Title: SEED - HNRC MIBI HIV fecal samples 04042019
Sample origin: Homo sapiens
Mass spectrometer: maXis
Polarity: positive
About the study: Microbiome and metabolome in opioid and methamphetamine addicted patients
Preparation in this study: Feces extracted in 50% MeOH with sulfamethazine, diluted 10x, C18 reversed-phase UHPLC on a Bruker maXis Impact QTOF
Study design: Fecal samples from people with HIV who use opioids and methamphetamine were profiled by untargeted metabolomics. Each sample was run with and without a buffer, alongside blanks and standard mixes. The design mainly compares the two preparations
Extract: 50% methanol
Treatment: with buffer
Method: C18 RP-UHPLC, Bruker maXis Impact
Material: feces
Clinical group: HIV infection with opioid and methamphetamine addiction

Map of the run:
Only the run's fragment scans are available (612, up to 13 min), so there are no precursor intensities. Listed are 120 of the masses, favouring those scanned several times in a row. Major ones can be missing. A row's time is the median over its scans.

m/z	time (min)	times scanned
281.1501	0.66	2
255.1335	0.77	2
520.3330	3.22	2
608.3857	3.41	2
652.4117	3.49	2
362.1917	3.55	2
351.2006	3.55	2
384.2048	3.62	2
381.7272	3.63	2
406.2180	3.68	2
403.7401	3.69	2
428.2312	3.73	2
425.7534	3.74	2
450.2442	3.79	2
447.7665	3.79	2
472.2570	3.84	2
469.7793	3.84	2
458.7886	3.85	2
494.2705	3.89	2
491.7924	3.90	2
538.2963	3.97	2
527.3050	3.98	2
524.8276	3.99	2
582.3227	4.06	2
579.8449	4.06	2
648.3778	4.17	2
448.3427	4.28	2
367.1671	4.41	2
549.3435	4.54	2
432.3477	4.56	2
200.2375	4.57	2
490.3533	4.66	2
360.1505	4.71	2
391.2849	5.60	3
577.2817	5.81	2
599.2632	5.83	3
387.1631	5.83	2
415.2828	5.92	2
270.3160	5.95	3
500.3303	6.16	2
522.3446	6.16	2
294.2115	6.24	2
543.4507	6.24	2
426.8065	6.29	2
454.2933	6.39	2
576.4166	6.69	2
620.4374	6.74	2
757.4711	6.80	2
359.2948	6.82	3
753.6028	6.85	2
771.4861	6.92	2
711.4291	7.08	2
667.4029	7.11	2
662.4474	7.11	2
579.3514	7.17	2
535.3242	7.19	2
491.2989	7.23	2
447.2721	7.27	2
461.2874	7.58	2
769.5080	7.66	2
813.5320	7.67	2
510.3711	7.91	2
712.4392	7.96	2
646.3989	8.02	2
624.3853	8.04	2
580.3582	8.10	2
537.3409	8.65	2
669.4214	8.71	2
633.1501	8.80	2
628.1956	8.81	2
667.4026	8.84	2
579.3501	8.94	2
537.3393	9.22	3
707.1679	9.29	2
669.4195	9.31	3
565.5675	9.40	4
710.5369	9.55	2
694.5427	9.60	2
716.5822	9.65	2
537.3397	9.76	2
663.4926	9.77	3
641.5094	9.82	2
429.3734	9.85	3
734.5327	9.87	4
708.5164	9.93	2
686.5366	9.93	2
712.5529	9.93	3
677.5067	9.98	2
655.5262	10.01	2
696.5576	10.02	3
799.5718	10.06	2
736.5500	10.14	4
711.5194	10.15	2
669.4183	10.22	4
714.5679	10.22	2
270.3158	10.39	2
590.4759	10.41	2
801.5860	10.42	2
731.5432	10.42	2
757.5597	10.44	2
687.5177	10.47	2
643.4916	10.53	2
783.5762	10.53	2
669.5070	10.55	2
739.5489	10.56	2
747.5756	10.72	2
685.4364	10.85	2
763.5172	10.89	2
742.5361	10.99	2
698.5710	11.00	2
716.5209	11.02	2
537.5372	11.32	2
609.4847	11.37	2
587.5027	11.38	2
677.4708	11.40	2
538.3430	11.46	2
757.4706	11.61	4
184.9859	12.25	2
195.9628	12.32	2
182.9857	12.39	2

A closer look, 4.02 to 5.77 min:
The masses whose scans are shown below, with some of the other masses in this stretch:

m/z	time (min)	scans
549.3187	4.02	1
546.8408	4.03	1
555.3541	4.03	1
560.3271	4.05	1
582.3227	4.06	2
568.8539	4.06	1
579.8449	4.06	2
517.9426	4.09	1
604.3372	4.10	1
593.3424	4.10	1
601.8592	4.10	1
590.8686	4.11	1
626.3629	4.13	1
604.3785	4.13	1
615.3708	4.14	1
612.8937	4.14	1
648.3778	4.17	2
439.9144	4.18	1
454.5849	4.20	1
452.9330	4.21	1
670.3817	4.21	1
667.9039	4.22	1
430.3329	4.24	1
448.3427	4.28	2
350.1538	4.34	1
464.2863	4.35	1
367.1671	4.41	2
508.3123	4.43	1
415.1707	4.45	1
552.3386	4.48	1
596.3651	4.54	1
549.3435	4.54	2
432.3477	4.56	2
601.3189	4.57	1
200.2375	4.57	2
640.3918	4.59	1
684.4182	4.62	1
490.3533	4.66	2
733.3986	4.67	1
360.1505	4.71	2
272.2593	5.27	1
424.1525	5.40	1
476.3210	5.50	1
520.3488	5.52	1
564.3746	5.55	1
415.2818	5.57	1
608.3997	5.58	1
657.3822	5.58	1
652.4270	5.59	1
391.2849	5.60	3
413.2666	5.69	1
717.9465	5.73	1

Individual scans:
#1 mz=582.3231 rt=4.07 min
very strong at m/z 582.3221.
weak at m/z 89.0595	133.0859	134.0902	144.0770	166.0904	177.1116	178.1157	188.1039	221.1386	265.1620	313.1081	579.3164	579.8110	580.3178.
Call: Fragments with one fitting formula: 144.0770 C5H10N3O2+, 89.0595 C4H9O2+.

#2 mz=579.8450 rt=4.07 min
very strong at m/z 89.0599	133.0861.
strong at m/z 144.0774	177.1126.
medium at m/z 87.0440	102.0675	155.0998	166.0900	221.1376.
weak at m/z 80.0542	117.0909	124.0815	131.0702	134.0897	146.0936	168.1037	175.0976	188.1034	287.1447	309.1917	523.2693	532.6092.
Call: Fragments with one fitting formula: 144.0774 C5H10N3O2+, 131.0702 C6H11O3+, 89.0599 C4H9O2+, 87.0440 C4H7O2+.

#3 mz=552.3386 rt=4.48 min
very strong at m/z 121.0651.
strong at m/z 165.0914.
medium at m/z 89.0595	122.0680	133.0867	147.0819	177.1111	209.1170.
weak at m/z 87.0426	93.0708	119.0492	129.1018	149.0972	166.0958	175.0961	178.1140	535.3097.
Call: Fragments: 165.0914 C10H13O2+, 121.0651 C8H9O+, 89.0595 C4H9O2+. [M+NH4]+ of C26H46O11, probably OCCOCCOCCOCCOCCOCCOCCOCCOCCOCCOc1ccccc1. (p = 0.73). Class: Phenol ethers.
Possible structures for C26H46O11 [M+NH4]+ (probability): 73% OCCOCCOCCOCCOCCOCCOCCOCCOCCOCCOc1ccccc1; 27% not listed

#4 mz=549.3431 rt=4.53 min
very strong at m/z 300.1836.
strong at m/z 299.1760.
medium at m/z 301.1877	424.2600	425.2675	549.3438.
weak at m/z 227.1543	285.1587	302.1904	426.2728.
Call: Likely formula C32H44N4O4 ([M+H]+, ion C32H45N4O4+). (p = 0.88) Class: Tetrapyrroles and derivatives. This scan alone may not settle the call.

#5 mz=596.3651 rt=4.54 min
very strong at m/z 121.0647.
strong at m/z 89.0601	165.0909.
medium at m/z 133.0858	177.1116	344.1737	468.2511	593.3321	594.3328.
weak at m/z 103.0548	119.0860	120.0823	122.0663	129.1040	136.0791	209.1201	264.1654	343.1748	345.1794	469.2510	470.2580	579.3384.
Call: Assigned product ions: 177.1116 C8H17O4+, 165.0909 C10H13O2+, 121.0647 C8H9O+, 89.0601 C4H9O2+. [M+NH4]+ of C28H50O12, probably OCCOCCOCCOCCOCCOCCOCCOCCOCCOCCOCCOc1ccccc1. (p = 0.71). Class: Phenol ethers.
Possible structures for C28H50O12 [M+NH4]+ (probability): 71% OCCOCCOCCOCCOCCOCCOCCOCCOCCOCCOCCOc1ccccc1; 29% not listed

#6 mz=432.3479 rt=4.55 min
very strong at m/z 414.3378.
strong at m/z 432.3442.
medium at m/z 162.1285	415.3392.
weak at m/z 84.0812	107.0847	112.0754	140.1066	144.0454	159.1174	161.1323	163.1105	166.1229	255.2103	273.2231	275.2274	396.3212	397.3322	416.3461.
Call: Ranked ion formulas (unconfirmed): C27H46NO3+ 0.97. Top candidate: [M+H]+ of C27H45NO3. Precursor loses H2O to 414.3378. Fragments with one fitting formula: 161.1323 C12H17+, 112.0754 C6H10NO+.

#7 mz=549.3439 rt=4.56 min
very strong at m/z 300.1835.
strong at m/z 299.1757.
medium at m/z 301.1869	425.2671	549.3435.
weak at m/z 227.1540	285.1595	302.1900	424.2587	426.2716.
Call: Likely formula C32H44N4O4 ([M+H]+, ion C32H45N4O4+). (p = 0.89) Class: Tetrapyrroles and derivatives. This scan alone may not settle the call.

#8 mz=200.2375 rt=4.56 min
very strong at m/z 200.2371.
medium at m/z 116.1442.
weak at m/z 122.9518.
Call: Composition C13H30N+; not identified further. (p = 0.91)

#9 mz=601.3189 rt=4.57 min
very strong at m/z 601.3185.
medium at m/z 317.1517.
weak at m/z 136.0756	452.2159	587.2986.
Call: Elutes with scan 5, and the two masses fit one molecule, C28H50O12, as [M+NH4]+ there and [M+Na]+ here. So this ion is probably C28H50NaO12+.

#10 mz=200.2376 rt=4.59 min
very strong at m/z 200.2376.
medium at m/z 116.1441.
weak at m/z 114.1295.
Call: Composition C13H30N+; not identified further. (p = 1.00) Class: Organonitrogen compounds.

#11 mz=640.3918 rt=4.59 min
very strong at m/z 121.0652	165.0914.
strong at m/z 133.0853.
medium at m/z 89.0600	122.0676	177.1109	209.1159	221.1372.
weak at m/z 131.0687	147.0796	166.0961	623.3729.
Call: [M+NH4]+ of C30H54O13, probably OCCOCCOCCOCCOCCOCCOCCOCCOCCOCCOCCOCCOc1ccccc1. (p = 0.73). Class: Phenol ethers.
Possible structures for C30H54O13 [M+NH4]+ (probability): 73% OCCOCCOCCOCCOCCOCCOCCOCCOCCOCCOCCOCCOc1ccccc1; 27% not listed

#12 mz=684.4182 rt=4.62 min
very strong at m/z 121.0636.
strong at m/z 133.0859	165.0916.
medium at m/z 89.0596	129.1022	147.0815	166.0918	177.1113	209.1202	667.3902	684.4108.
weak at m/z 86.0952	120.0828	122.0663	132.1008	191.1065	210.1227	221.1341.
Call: Composition C32H62NO14+; not identified further. This scan alone may not settle the call. (p = 0.95)

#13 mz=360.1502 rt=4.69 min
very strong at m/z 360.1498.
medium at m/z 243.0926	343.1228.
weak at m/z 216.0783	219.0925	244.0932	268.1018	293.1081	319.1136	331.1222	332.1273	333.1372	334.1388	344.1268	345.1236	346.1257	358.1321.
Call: Likely formula C25H17N3 ([M+H]+, ion C25H18N3+). This scan alone may not settle the call. (p = 0.90).
Possible structures for C25H17N3 [M+H]+ (probability): 36% Turbomycin A, C1=Nc2ccccc2C1=C(c1c[nH]c2ccccc12)c1c[nH]c2ccccc12; 3% 2-[bis(1H-indol-2-yl)methylidene]indole, C1=c2ccccc2=NC1=C(c1cc2ccccc2[nH]1)c1cc2ccccc2[nH]1; 3% C1=C2NC(=c3ccc(cc3)=Nc3ccc2cc3)C=C1c1c[nH]c2ccccc12; 3% c1ccc2c(c1)NC1c3cc4[nH]c5ccccc5c4cc3-c3ccccc3N21; 55% not listed

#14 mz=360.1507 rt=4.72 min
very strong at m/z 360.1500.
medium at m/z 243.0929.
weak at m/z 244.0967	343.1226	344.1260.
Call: Composition C25H18N3+; not identified further. This scan alone may not settle the call.

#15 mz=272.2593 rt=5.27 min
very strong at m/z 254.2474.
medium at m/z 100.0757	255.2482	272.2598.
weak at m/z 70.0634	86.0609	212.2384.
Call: Assigned product ions: 254.2474 C16H32NO+, 212.2384 C14H30N+, 100.0757 C5H10NO+, 86.0609 C4H8NO+. Likely formula C16H33NO2 ([M+H]+, ion C16H34NO2+). (p = 0.81).
Possible structures for C16H33NO2 [M+H]+ (probability): 11% CCCCCCCCCCCCN1CCOC(O)C1 (in silico); 89% not listed

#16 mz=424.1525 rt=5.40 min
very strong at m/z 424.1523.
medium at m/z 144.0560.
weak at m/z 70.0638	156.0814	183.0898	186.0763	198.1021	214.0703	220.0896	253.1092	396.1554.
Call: Fragments with one fitting formula: 156.0814 C11H10N+, 144.0560 C8H6N3+.

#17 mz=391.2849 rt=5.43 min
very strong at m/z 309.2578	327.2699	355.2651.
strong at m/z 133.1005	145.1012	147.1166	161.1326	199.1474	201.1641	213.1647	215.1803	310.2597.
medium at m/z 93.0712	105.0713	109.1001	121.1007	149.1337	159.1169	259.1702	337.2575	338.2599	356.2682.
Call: Composition C24H39O4+; not identified further. (p = 1.00) Class: Steroids and steroid derivatives.

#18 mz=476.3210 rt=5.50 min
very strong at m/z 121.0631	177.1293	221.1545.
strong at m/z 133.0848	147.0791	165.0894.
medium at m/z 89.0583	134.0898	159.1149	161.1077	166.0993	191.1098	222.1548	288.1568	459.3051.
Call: Composition C24H46NO8+; not identified further. This scan alone may not settle the call.

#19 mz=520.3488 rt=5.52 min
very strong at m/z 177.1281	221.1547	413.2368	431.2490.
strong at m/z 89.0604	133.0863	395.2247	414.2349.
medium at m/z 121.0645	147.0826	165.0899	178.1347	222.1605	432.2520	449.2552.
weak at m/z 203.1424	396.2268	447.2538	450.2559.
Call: Ion formula probably C26H50NO9+. This scan alone may not settle the call.

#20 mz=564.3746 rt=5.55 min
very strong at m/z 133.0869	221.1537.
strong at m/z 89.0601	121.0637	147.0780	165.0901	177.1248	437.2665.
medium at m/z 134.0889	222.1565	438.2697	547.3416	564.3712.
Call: Ion formula probably C28H54NO10+. This spectrum alone may not be enough to confirm it.

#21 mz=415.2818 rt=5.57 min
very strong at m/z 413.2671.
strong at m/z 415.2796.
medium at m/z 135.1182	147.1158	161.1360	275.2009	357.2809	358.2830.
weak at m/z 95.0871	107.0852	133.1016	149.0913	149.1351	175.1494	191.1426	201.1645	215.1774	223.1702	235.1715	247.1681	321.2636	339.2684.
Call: Fragment formulas: 339.2684 C24H35O+, 275.2009 C18H27O2+, 223.1702 C14H23O2+. Composition C24H40NaO4+; not identified further.

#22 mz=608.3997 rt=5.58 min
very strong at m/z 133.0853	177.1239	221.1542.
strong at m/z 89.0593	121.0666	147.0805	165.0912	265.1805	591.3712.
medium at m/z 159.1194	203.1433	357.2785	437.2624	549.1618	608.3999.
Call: Composition C30H58NO11+; not identified further. (p = 0.99) Class: Benzene and substituted derivatives.

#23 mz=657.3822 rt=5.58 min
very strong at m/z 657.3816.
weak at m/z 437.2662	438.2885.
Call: Ion formula probably C32H58NaO12+. This ion alone may not settle the call.

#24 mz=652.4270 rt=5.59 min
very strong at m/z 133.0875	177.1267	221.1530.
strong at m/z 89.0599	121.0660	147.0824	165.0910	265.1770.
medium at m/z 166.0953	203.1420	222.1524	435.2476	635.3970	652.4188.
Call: Ion formula probably C32H62NO12+. This scan alone may not settle the call. (p = 0.77)

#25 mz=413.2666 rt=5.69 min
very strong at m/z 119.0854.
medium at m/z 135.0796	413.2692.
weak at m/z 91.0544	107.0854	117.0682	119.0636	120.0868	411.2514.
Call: Fragment formulas: 135.0796 C9H11O+, 119.0854 C9H11+. [M+Na]+ of C24H38O4; a weak lead is 7alpha-hydroxy-3-oxo-5beta-cholan-24-oate, CC(CCC(=O)O)C1CCC2C3C(O)CC4CC(=O)CCC4(C)C3CCC12C or something close to it. (p = 0.56).
Possible structures for C24H38O4 [M+Na]+ (probability): 26% 7alpha-hydroxy-3-oxo-5beta-cholan-24-oate, CC(CCC(=O)O)C1CCC2C3C(O)CC4CC(=O)CCC4(C)C3CCC12C; 17% CC(CCC(=O)O)C1CCC2C3CC(=O)C4CC(O)CCC4(C)C3CCC12C; 13% Apocholic acid, CC(CCC(=O)O)C1CCC2=C3CCC4CC(O)CCC4(C)C3CC(O)C21C; 7% 3beta-Hydroxy-11-oxo-5beta-cholan-24-oic Acid, CC(CCC(=O)O)C1CCC2C3CCC4CC(O)CCC4(C)C3C(=O)CC12C; 37% not listed

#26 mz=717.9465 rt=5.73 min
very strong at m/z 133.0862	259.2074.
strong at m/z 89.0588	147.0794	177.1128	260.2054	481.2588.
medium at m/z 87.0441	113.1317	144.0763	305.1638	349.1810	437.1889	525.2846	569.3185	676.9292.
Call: Fragments with one fitting formula: 87.0441 C4H7O2+.

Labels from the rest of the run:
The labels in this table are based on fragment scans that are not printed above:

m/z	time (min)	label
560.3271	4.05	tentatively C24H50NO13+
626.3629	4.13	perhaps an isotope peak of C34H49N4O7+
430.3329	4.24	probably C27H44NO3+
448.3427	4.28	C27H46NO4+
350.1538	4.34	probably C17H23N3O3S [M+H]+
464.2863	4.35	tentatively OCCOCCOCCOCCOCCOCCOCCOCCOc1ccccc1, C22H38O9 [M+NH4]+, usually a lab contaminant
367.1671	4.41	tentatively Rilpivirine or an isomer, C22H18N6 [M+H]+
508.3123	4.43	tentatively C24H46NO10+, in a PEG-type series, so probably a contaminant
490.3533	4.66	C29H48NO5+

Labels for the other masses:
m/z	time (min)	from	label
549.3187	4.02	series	probably a PEG-type polymer or detergent, one of a series 44.026 Da apart in neutral mass
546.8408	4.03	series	probably a PEG-type polymer or detergent, one of a series 44.026 Da apart in neutral mass
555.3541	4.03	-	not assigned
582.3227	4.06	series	probably a PEG-type polymer or detergent, one of a series 44.026 Da apart in neutral mass
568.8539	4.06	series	probably a PEG-type polymer or detergent, one of a series 44.026 Da apart in neutral mass
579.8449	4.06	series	probably a PEG-type polymer or detergent, one of a series 44.026 Da apart in neutral mass
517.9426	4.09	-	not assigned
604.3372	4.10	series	probably a PEG-type polymer or detergent, one of a series 44.026 Da apart in neutral mass
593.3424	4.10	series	probably a PEG-type polymer or detergent, one of a series 44.026 Da apart in neutral mass
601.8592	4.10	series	probably a PEG-type polymer or detergent, one of a series 44.026 Da apart in neutral mass
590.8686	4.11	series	probably a PEG-type polymer or detergent, one of a series 44.026 Da apart in neutral mass
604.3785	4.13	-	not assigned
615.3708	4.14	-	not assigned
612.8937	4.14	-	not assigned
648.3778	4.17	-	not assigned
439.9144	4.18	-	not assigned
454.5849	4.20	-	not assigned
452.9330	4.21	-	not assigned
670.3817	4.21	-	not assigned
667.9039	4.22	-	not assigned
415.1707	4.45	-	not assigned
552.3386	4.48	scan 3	likely OCCOCCOCCOCCOCCOCCOCCOCCOCCOCCOc1ccccc1, C26H46O11 [M+NH4]+, usually a lab contaminant
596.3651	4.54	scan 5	likely OCCOCCOCCOCCOCCOCCOCCOCCOCCOCCOCCOc1ccccc1, C28H50O12 [M+NH4]+, usually a lab contaminant
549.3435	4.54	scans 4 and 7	probably C32H44N4O4 [M+H]+
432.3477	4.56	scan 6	not assigned
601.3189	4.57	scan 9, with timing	probably [M+Na]+ of the molecule that gives 596.3651 (likely OCCOCCOCCOCCOCCOCCOCCOCCOCCOCCOCCOc1ccccc1), usually a lab contaminant
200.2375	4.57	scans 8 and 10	C13H30N+
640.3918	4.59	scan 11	likely OCCOCCOCCOCCOCCOCCOCCOCCOCCOCCOCCOCCOc1ccccc1, C30H54O13 [M+NH4]+, usually a lab contaminant
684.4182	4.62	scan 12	probably C32H62NO14+, in a PEG-type series, so probably a contaminant
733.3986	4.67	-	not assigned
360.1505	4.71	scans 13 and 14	probably C25H17N3 [M+H]+
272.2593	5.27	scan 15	probably C16H33NO2 [M+H]+
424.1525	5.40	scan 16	not assigned
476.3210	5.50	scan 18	probably C24H46NO8+, in a PEG-type series, so probably a contaminant
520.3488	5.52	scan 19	tentatively C26H50NO9+, in a PEG-type series, so probably a contaminant
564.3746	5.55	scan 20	tentatively C28H54NO10+, in a PEG-type series, so probably a contaminant
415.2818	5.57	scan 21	probably C24H40NaO4+
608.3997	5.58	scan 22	C30H58NO11+, in a PEG-type series, so probably a contaminant
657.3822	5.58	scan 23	tentatively C32H58NaO12+
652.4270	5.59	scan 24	tentatively C32H62NO12+, in a PEG-type series, so probably a contaminant
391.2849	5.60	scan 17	C24H39O4+
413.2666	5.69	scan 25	tentatively 7alpha-hydroxy-3-oxo-5beta-cholan-24-oate or an isomer, C24H38O4 [M+Na]+
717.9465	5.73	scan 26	not assigned

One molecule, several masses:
- At 4.54 min, 2 masses probably come from one molecule, likely OCCOCCOCCOCCOCCOCCOCCOCCOCCOCCOCCOc1ccccc1 (C28H50O12), usually a lab contaminant: 596.3651 [M+NH4]+ and 601.3189 [M+Na]+.